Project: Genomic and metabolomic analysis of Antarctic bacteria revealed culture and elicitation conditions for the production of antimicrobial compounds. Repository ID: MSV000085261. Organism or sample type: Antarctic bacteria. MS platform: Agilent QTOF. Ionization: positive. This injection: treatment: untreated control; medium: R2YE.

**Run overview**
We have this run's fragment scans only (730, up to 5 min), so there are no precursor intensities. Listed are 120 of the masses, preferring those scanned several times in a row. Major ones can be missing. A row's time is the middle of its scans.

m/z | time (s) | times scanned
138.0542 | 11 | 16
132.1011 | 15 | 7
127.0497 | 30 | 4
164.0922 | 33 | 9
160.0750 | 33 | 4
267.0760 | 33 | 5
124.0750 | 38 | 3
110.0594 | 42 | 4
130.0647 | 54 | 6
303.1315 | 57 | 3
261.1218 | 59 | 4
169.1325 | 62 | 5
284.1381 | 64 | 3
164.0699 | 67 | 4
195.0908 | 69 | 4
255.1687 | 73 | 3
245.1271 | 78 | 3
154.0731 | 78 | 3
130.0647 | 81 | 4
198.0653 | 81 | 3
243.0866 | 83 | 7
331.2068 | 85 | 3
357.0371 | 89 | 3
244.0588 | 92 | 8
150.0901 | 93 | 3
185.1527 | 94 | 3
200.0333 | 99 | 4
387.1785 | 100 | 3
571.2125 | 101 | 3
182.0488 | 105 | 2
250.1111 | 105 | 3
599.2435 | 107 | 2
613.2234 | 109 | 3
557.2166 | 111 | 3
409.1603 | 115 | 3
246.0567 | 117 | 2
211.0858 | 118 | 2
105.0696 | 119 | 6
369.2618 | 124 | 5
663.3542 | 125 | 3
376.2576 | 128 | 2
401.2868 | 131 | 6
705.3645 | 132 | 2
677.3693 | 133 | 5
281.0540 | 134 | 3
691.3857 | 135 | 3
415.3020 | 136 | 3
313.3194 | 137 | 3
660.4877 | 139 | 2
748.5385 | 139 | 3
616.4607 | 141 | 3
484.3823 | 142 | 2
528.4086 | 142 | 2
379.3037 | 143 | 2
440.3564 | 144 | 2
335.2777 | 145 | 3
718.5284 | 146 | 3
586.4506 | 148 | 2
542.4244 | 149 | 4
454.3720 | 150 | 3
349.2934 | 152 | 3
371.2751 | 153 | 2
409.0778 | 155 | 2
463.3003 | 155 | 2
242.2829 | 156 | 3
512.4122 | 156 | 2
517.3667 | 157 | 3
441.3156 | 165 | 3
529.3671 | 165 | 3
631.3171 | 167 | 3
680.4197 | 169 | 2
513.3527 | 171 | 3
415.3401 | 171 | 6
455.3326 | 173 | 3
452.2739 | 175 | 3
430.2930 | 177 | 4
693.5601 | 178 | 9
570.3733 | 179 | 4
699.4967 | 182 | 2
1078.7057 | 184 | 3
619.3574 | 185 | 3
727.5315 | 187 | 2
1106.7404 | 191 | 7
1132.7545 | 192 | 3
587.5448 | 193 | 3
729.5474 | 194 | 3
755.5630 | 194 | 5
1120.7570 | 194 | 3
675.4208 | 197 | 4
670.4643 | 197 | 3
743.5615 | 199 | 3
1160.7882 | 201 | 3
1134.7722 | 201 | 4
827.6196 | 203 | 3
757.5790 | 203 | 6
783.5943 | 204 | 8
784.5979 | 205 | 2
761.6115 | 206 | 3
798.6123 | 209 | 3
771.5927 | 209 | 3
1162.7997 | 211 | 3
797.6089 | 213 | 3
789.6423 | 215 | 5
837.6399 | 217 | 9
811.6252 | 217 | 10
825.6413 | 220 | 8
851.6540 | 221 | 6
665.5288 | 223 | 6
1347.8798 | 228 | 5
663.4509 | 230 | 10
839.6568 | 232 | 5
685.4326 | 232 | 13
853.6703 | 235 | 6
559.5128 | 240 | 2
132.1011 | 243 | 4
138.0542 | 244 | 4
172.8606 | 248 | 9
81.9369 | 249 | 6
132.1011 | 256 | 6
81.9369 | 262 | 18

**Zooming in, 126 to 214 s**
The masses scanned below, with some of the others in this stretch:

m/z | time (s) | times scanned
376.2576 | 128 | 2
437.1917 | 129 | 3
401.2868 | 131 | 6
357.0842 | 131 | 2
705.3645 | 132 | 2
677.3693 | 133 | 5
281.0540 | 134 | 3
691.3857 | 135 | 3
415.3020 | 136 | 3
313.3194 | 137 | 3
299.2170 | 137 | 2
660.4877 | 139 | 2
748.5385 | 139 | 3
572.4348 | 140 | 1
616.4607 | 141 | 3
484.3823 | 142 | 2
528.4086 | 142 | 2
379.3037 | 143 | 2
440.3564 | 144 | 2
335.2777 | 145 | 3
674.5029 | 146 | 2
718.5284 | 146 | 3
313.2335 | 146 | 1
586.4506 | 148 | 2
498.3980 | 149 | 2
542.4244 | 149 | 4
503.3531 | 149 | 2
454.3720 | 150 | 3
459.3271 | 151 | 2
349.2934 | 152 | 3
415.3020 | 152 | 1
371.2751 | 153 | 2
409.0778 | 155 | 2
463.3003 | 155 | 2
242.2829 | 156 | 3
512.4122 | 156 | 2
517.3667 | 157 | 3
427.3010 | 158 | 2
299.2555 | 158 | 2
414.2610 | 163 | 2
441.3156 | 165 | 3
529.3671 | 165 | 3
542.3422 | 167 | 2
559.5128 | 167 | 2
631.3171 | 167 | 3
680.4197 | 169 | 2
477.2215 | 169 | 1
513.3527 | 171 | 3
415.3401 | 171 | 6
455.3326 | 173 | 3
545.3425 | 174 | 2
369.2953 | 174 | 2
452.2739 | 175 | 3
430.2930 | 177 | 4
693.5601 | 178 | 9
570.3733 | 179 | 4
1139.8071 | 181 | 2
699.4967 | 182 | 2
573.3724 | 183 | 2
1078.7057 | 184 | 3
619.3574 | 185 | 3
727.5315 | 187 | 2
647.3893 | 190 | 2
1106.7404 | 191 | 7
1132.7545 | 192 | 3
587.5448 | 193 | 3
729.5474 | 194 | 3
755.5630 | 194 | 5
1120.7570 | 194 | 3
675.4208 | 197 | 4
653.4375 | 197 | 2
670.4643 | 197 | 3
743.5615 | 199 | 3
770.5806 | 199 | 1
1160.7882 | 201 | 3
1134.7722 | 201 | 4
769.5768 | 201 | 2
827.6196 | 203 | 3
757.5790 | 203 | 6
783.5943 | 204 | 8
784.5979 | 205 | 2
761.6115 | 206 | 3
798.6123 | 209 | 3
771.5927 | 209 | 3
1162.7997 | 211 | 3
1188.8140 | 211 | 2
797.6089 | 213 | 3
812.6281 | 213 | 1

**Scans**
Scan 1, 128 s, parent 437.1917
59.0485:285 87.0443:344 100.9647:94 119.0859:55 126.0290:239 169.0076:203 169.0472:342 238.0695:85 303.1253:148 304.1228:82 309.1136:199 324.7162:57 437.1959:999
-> Best ion formula, uncertain: C24H30NaO6+. Another ion of the same compound would help confirm this.
Peak formulas, by exact mass: 59.0485 C3H7O+; 87.0443 C4H7O2+; 119.0859 C9H11+; 169.0472 C6H10NaO4+; 309.1136 C19H17O4+; 437.1959 C24H30NaO6+ (precursor)

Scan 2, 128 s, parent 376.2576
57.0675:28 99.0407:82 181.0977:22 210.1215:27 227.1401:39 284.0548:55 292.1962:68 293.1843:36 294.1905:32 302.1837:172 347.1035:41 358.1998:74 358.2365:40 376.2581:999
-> Best ion formula, uncertain: C21H34N3O3+. This scan alone may not settle the call.

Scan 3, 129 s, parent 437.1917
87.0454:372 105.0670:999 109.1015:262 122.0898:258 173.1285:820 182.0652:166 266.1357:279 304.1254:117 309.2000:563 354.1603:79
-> Best ion formula, uncertain: C24H30NaO6+. Another ion of the same compound would help confirm this.
Peak formulas, by exact mass: 87.0454 C4H7O2+; 109.1015 C8H13+

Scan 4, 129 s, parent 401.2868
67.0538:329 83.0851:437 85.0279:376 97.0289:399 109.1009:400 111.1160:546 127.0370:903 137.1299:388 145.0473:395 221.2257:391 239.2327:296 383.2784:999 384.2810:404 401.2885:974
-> Best ion formula, uncertain: C22H41O6+.
Peak formulas, by exact mass: 67.0538 C5H7+; 83.0851 C6H11+; 85.0279 C4H5O2+; 97.0289 C5H5O2+; 109.1009 C8H13+; 111.1160 C8H15+; 127.0370 C6H7O3+; 221.2257 C16H29+; 383.2784 C22H39O5+ (loss of H2O); 401.2885 C22H41O6+ (precursor)
Ranked candidates: 2-(2-hexadecanoyloxypropanoyloxy)propanoic acid, CCCCCCCCCCCCCCCC(=O)OC(C)C(=O)OC(C)C(=O)O as [M+H]+, p=5%; 3-hexadecanoyloxyhexanedioic acid, CCCCCCCCCCCCCCCC(=O)OC(CCC(=O)O)CC(=O)O as [M+H]+, p=3%; CCCCCCCCCCCCCCCC(=O)OCC1OC(O)C(O)C(O)C1O as [M+H-H2O]+, p=3%; none of these, p=89%

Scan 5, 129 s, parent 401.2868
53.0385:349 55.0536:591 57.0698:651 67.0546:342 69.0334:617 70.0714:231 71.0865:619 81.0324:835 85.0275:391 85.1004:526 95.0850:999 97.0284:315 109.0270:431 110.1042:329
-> Best ion formula, uncertain: C22H41O6+.
Peak formulas, by exact mass: 53.0385 C4H5+; 55.0536 C4H7+; 57.0698 C4H9+; 67.0546 C5H7+; 69.0334 C4H5O+; 71.0865 C5H11+; 81.0324 C5H5O+; 85.0275 C4H5O2+; 85.1004 C6H13+; 95.0850 C7H11+; 97.0284 C5H5O2+; 109.0270 C6H5O2+
Ranked candidates for C22H42O7 [M+H-H2O]+: CCCCCCCCCCCCCCCC(=O)OCC1OC(O)C(O)C(O)C1O, p=14%; none of these, p=86%

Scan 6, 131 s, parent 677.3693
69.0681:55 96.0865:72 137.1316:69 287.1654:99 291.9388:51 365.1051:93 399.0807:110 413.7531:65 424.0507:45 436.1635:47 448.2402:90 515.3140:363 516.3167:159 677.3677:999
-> Losses from the precursor: C6H10O5 to 515.3140. Low-mass fragments fit 69.0681 C5H9+. Formula: undetermined. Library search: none.

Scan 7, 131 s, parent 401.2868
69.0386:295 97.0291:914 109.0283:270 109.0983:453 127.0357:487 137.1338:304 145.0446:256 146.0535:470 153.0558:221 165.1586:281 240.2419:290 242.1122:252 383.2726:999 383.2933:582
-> Best ion formula, uncertain: C20H42NaO6+. Another ion of the same compound would help confirm this.
Peak formulas, by exact mass: 97.0291 C5H5O2+; 109.0283 C6H5O2+; 127.0357 C4H8NaO3+; 383.2726 C20H40NaO5+ (loss of H2O)

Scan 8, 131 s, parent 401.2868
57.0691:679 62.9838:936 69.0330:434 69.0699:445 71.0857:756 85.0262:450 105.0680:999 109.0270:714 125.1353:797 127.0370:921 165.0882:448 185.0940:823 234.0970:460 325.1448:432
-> Best ion formula, uncertain: C20H42NaO6+. Another ion of the same compound would help confirm this.
Peak formulas, by exact mass: 57.0691 C4H9+; 69.0330 C4H5O+; 69.0699 C5H9+; 71.0857 C5H11+; 85.0262 C2H6NaO2+

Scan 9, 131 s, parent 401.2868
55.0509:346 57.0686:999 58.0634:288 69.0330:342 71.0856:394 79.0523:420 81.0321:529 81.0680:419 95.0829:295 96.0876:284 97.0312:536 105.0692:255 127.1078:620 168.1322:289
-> Best ion formula, uncertain: C22H41O6+. Some main peaks are unassigned, so the spectrum may be mixed.

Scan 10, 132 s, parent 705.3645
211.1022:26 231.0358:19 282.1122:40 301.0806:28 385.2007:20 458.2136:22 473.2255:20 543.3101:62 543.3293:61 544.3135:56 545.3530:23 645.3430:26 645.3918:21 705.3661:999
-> Losses from the precursor: C2H4O2 to 645.3430, C6H10O5 to 543.3101. Formula: undetermined. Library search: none.

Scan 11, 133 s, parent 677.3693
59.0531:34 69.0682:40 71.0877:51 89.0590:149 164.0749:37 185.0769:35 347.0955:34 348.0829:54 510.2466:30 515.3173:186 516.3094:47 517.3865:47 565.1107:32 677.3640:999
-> Losses from the precursor: C6H10O5 to 515.3173. Low-mass fragments fit 89.0590 C4H9O2+, 69.0682 C5H9+. Commonly read as 89.0590 (polyethylene glycol unit), though other structures fit. Formula: undetermined. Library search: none.

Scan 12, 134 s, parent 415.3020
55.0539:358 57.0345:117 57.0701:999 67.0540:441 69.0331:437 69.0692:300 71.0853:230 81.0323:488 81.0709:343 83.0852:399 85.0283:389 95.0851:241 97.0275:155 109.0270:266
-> Formula candidates: C23H43O6+, score 0.52. The first would be C23H42O6 as [M+H]+. Assuming C23H43O6+: fragments: 109.0270 C6H5O2+, 97.0275 C5H5O2+, 95.0851 C7H11+, 85.0283 C4H5O2+, 83.0852 C6H11+, 81.0709 C6H9+, 81.0323 C5H5O+, 71.0853 C5H11+, 69.0692 C5H9+, 69.0331 C4H5O+, 67.0540 C5H7+, 57.0701 C4H9+, 57.0345 C3H5O+, 55.0539 C4H7+. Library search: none.

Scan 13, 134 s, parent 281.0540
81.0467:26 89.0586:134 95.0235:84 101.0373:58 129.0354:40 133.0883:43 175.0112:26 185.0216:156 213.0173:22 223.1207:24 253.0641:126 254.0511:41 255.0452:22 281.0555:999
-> Low-mass fragments fit 89.0586 C4H9O2+. Commonly read as 89.0586 (polyethylene glycol unit), though other structures fit. Formula: undetermined. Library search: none.

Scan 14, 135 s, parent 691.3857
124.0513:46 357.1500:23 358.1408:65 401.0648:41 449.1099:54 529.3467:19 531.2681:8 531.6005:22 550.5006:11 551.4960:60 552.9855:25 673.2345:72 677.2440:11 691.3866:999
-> The ion is C32H60NaO14+. This scan alone may not settle the call.

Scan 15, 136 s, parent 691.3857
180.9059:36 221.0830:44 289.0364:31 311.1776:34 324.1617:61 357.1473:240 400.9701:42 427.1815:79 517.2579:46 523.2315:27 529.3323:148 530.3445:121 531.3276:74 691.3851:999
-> Best ion formula, uncertain: C32H60NaO14+.
Peak formulas, by exact mass: 289.0364 C7H13O12+; 517.2579 C23H42NaO11+; 529.3323 C26H50NaO9+; 691.3851 C32H60NaO14+ (precursor)

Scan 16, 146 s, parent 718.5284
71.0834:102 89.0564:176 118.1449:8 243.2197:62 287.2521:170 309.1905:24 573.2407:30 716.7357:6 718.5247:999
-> Best ion formula, uncertain: C35H76NO13+. This scan alone may not settle the call.

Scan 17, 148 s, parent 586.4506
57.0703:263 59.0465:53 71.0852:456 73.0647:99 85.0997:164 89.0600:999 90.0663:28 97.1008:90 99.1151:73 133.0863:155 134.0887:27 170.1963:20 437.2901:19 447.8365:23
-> [M+NH4]+ of C29H60O10; a weak lead is CCCCCCCCCCCOCCOCCOCCOCCOCCOCCOCCOCCOCCO or something close to it.
Peak formulas, by exact mass: 57.0703 C4H9+; 71.0852 C5H11+; 73.0647 C4H9O+; 85.0997 C6H13+; 89.0600 C4H9O2+; 97.1008 C7H13+; 99.1151 C7H15+; 133.0863 C6H13O3+

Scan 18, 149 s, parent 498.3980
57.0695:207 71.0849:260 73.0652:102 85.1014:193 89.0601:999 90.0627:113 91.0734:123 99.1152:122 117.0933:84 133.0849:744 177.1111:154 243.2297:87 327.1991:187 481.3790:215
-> [M+NH4]+ of C25H52O8; a weak lead is CCCCCCCCCCCOCCOCCOCCOCCOCCOCCOCCO or something close to it.
Peak formulas, by exact mass: 57.0695 C4H9+; 71.0849 C5H11+; 73.0652 C4H9O+; 85.1014 C6H13+; 89.0601 C4H9O2+; 99.1152 C7H15+; 133.0849 C6H13O3+; 177.1111 C8H17O4+; 243.2297 C15H31O2+; 327.1991 C14H31O8+

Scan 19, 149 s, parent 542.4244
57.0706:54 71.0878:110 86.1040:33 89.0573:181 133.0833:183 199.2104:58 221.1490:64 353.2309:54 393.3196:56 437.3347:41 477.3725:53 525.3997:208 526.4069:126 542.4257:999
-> Best ion formula, uncertain: C27H60NO9+. This scan alone may not settle the call.

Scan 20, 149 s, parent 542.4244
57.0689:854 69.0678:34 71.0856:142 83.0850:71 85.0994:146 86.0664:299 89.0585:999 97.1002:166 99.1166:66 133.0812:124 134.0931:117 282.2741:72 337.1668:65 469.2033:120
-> [M+NH4]+ of C27H56O9; a weak lead is CCCCCCCCCCCOCCOCCOCCOCCOCCOCCOCCOCCO or something close to it. Class: Organooxygen compounds.
Peak formulas, by exact mass: 57.0689 C4H9+; 71.0856 C5H11+; 83.0850 C6H11+; 85.0994 C6H13+; 89.0585 C4H9O2+; 97.1002 C7H13+; 99.1166 C7H15+

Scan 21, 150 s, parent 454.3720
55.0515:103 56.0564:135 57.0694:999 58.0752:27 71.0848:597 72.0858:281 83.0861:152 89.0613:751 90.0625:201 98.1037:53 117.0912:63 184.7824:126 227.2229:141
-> Ion C23H52NO7+, likely [M+NH4]+ of C23H48O7; structure open. This scan alone may not settle the call.
Peak formulas, by exact mass: 57.0694 C4H9+; 71.0848 C5H11+; 83.0861 C6H11+; 117.0912 C6H13O2+
Ranked candidates for C23H48O7 [M+NH4]+: CCCCCCCCOCC(C)OCC(C)OCC(C)OCCOCCOCCO (in silico), p=16%; none of these, p=84%

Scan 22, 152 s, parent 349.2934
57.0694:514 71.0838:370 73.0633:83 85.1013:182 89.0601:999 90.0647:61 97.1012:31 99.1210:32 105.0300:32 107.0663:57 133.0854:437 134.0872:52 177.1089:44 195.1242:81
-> [M+H]+ of C19H40O5; probably 2-[2-[2-(2-undecoxyethoxy)ethoxy]ethoxy]ethanol, CCCCCCCCCCCOCCOCCOCCOCCO or a near isomer.
Peak formulas, by exact mass: 57.0694 C4H9+; 71.0838 C5H11+; 73.0633 C4H9O+; 85.1013 C6H13+

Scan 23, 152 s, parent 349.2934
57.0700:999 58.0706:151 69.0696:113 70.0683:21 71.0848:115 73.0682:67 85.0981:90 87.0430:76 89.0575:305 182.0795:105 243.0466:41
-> The ion is C19H41O5+. This scan alone may not settle the call.
Peak formulas, by exact mass: 57.0700 C4H9+; 69.0696 C5H9+; 71.0848 C5H11+; 87.0430 C4H7O2+

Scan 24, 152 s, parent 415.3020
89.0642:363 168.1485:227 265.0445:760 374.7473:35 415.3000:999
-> The ion is C21H44NaO6+. Another ion of the same compound would help confirm this.

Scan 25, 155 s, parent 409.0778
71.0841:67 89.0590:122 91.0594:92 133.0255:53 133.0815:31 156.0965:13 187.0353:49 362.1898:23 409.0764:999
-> Low-mass fragments fit 89.0590 C4H9O2+, 71.0841 C5H11+. Commonly read as 89.0590 (polyethylene glycol unit), though other structures fit. Formula: undetermined. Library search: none.

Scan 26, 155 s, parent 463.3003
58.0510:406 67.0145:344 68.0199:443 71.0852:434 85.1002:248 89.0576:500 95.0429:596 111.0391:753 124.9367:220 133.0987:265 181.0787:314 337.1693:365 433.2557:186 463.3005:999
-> Best ion formula, uncertain: C25H44NaO6+. This scan alone may not settle the call. Some main peaks are unassigned, so the spectrum may be mixed.

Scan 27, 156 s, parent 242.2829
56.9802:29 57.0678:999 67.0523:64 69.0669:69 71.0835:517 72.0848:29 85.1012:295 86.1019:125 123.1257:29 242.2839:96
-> The ion is C16H36N+. This scan alone may not settle the call. Some main peaks are unassigned, so the spectrum may be mixed.

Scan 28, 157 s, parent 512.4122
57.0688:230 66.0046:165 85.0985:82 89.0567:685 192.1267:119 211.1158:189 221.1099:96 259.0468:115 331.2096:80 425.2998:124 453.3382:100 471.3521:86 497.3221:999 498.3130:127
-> The ion is C26H58NO8+. This scan alone may not settle the call. Some main peaks are unassigned, so the spectrum may be mixed.

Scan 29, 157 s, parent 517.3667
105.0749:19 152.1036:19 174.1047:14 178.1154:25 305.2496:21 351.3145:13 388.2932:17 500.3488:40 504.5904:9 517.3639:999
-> Best ion formula, uncertain: C26H54NaO8+. Another ion of the same compound would help confirm this.

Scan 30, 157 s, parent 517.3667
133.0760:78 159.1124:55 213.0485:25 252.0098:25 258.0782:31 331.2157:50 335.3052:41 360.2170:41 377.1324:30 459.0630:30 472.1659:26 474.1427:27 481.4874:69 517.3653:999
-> The ion is C26H54NaO8+. Another ion of the same compound would help confirm this.

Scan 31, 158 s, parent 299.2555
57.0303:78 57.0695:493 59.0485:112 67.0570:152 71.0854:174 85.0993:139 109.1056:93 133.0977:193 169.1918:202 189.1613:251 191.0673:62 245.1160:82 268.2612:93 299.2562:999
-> Best ion formula, uncertain: C18H35O3+.

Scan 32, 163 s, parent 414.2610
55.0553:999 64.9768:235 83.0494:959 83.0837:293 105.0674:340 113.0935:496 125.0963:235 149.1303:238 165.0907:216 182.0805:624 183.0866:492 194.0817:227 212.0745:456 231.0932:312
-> Low-mass fragments fit 83.0837 C6H11+, 55.0553 C4H7+. Formula: undetermined. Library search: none.

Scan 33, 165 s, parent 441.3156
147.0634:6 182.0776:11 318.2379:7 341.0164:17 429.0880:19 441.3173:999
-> Likely siloxane background ion. This scan alone may not settle the call.

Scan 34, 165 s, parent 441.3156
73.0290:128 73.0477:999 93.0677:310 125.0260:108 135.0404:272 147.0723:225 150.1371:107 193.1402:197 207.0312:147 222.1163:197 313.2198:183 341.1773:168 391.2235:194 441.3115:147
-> Likely siloxane background ion. This scan alone may not settle the call.

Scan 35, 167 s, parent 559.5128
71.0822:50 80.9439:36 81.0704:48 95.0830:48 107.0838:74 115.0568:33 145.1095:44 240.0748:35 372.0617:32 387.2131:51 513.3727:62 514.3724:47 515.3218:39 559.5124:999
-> Best ion formula, uncertain: C34H68N2NaO2+. Another ion of the same compound would help confirm this.

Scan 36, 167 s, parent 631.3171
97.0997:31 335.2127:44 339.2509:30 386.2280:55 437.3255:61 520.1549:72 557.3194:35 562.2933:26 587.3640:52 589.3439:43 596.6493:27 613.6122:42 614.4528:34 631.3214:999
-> Losses from the precursor: C2H2O3 to 557.3194. Low-mass fragments fit 97.0997 C7H13+. Formula: undetermined. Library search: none.

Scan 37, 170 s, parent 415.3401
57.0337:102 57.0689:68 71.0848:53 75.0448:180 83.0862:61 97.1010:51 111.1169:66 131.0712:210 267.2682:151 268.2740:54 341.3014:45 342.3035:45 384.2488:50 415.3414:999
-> Ion C24H47O5+, likely [M+H]+ of C24H46O5; structure open.
Peak formulas, by exact mass: 57.0337 C3H5O+; 57.0689 C4H9+; 71.0848 C5H11+; 75.0448 C3H7O2+; 83.0862 C6H11+; 97.1010 C7H13+; 111.1169 C8H15+; 131.0712 C6H11O3+; 267.2682 C18H35O+; 341.3014 C21H41O3+ (loss of C3H6O2); 415.3414 C24H47O5+ (precursor)

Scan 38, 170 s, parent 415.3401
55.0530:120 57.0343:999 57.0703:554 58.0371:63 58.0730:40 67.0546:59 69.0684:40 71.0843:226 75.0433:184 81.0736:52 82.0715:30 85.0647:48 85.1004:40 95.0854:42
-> Ion C24H47O5+, likely [M+H]+ of C24H46O5; structure open. This scan alone may not settle the call.
Peak formulas, by exact mass: 55.0530 C4H7+; 57.0343 C3H5O+; 57.0703 C4H9+; 67.0546 C5H7+; 71.0843 C5H11+; 75.0433 C3H7O2+; 85.0647 C5H9O+; 95.0854 C7H11+

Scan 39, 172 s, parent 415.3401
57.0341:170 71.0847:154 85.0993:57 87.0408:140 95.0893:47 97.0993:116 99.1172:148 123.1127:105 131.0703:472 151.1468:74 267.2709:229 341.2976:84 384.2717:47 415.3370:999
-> Best ion formula, uncertain: C24H47O5+.
Peak formulas, by exact mass: 57.0341 C3H5O+; 71.0847 C5H11+; 85.0993 C6H13+; 97.0993 C7H13+; 99.1172 C7H15+; 131.0703 C6H11O3+; 151.1468 C11H19+; 415.3370 C24H47O5+ (precursor)

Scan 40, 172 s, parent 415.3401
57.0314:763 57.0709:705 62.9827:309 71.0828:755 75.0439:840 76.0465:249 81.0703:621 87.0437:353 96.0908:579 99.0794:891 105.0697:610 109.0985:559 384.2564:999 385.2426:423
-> Low-mass fragments fit 105.0697 C8H9+, 87.0437 C4H7O2+, 81.0703 C6H9+, 75.0439 C3H7O2+, 57.0709 C4H9+. Formula: undetermined. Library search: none.

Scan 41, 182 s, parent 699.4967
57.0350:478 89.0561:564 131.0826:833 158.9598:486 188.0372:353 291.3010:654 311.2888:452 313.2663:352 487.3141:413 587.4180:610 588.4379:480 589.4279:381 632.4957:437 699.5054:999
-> Formula: undetermined. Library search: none.

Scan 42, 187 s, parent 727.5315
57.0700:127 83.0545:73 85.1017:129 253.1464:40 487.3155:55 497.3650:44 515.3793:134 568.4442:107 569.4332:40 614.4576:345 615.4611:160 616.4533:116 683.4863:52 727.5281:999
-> Low-mass fragments fit 85.1017 C6H13+, 57.0700 C4H9+. Formula: undetermined. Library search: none.

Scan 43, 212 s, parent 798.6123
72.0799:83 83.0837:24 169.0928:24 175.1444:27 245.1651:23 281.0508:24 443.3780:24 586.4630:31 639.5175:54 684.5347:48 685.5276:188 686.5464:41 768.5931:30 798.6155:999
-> Low-mass fragments fit 83.0837 C6H11+, 72.0799 C4H10N+. Formula: undetermined. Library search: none.

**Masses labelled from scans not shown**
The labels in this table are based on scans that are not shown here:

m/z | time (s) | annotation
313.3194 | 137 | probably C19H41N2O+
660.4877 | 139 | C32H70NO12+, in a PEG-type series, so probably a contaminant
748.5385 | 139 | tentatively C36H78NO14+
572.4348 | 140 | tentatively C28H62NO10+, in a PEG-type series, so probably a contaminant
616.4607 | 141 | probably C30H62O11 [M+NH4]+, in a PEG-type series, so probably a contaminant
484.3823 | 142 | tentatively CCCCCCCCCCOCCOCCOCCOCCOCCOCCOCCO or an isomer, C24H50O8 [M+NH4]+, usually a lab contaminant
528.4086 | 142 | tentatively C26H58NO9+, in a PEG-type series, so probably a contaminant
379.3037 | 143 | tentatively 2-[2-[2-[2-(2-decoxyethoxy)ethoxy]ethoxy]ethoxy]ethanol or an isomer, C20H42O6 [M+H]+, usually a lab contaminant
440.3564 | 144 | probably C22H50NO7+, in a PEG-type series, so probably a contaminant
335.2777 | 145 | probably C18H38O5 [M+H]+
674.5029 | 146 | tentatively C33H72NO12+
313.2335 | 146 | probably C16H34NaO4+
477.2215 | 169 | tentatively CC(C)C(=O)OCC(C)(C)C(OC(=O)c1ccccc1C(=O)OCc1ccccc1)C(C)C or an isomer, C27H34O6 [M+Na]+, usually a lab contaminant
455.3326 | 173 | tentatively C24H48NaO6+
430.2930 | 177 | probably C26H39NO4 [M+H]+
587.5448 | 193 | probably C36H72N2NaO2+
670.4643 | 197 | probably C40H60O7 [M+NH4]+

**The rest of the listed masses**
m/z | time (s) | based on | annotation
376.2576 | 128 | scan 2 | tentatively C21H34N3O3+
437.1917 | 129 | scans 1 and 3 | tentatively C24H30NaO6+
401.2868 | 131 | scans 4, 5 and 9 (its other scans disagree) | tentatively C22H41O6+
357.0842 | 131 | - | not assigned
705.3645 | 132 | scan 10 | not assigned
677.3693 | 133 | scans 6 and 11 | not assigned
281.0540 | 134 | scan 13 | not assigned
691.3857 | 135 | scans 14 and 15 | probably C32H60NaO14+
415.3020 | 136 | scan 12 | not assigned
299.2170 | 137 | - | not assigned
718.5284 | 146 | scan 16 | tentatively C35H76NO13+
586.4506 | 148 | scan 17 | tentatively CCCCCCCCCCCOCCOCCOCCOCCOCCOCCOCCOCCOCCO or an isomer, C29H60O10 [M+NH4]+, usually a lab contaminant
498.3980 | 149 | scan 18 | tentatively CCCCCCCCCCCOCCOCCOCCOCCOCCOCCOCCO or an isomer, C25H52O8 [M+NH4]+, usually a lab contaminant
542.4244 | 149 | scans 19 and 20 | tentatively CCCCCCCCCCCOCCOCCOCCOCCOCCOCCOCCOCCO or an isomer, C27H56O9 [M+NH4]+, usually a lab contaminant
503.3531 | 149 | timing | probably [M+Na]+ of the molecule that gives 498.3980 (tentatively CCCCCCCCCCCOCCOCCOCCOCCOCCOCCOCCO or an isomer), usually a lab contaminant
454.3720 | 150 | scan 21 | probably C23H48O7 [M+NH4]+
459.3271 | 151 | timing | probably [M+Na]+ of the molecule that gives 454.3720 (C23H48O7)
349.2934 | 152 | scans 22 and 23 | likely 2-[2-[2-(2-undecoxyethoxy)ethoxy]ethoxy]ethanol or an isomer, C19H40O5 [M+H]+, usually a lab contaminant
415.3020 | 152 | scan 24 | probably C21H44NaO6+
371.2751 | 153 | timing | probably [M+Na]+ of the molecule that gives 349.2934 (C19H40O5), usually a lab contaminant
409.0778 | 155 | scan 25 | not assigned
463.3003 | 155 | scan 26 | tentatively C25H44NaO6+ (the spectrum may be mixed)
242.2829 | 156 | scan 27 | probably C16H36N+ (the spectrum may be mixed)
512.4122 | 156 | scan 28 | probably C26H58NO8+ (the spectrum may be mixed)
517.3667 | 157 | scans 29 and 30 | tentatively C26H54NaO8+
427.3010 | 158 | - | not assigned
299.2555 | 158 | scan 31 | tentatively C18H35O3+
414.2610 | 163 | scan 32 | not assigned
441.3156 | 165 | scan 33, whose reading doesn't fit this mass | not assigned
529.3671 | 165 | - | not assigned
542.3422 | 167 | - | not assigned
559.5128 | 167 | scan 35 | tentatively C34H68N2NaO2+
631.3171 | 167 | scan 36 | not assigned
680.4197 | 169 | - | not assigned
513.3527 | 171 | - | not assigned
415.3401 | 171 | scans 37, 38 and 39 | probably C24H46O5 [M+H]+
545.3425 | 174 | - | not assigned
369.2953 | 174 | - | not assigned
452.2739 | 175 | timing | probably [M+Na]+ of the molecule that gives 430.2930 (C26H39NO4)
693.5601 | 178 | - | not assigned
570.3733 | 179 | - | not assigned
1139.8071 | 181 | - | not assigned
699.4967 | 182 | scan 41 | not assigned
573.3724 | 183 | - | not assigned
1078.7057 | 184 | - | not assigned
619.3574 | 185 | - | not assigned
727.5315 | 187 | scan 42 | not assigned
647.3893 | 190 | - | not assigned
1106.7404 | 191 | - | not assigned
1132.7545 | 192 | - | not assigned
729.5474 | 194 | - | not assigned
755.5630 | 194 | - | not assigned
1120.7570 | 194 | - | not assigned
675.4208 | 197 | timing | probably [M+Na]+ of the molecule that gives 670.4643 (C40H60O7)
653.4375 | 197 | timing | probably [M+H]+ of the molecule that gives 670.4643 (C40H60O7)
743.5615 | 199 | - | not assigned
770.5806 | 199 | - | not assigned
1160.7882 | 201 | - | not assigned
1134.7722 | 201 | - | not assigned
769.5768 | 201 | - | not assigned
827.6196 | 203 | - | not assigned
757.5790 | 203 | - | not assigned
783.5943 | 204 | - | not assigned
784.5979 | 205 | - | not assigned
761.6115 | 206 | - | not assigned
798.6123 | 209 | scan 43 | not assigned
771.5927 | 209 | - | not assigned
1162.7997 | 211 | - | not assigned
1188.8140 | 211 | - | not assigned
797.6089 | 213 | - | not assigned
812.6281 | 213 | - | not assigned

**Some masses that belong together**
- At 149 s, 2 masses probably come from one molecule, tentatively CCCCCCCCCCCOCCOCCOCCOCCOCCOCCOCCO or an isomer (C25H52O8), usually a lab contaminant: 498.3980 [M+NH4]+ and 503.3531 [M+Na]+.
- At 150 s, 2 masses probably come from one molecule, C23H48O7: 454.3720 [M+NH4]+ and 459.3271 [M+Na]+.
- At 152 s, 2 masses probably come from one molecule, likely 2-[2-[2-(2-undecoxyethoxy)ethoxy]ethoxy]ethanol or an isomer (C19H40O5), usually a lab contaminant: 349.2934 [M+H]+ and 371.2751 [M+Na]+.
- At 177 s, 2 masses probably come from one molecule, C26H39NO4: 430.2930 [M+H]+ and 452.2739 [M+Na]+.
- At 197 s, 3 masses probably come from one molecule, C40H60O7: 670.4643 [M+NH4]+, 653.4375 [M+H]+ and 675.4208 [M+Na]+.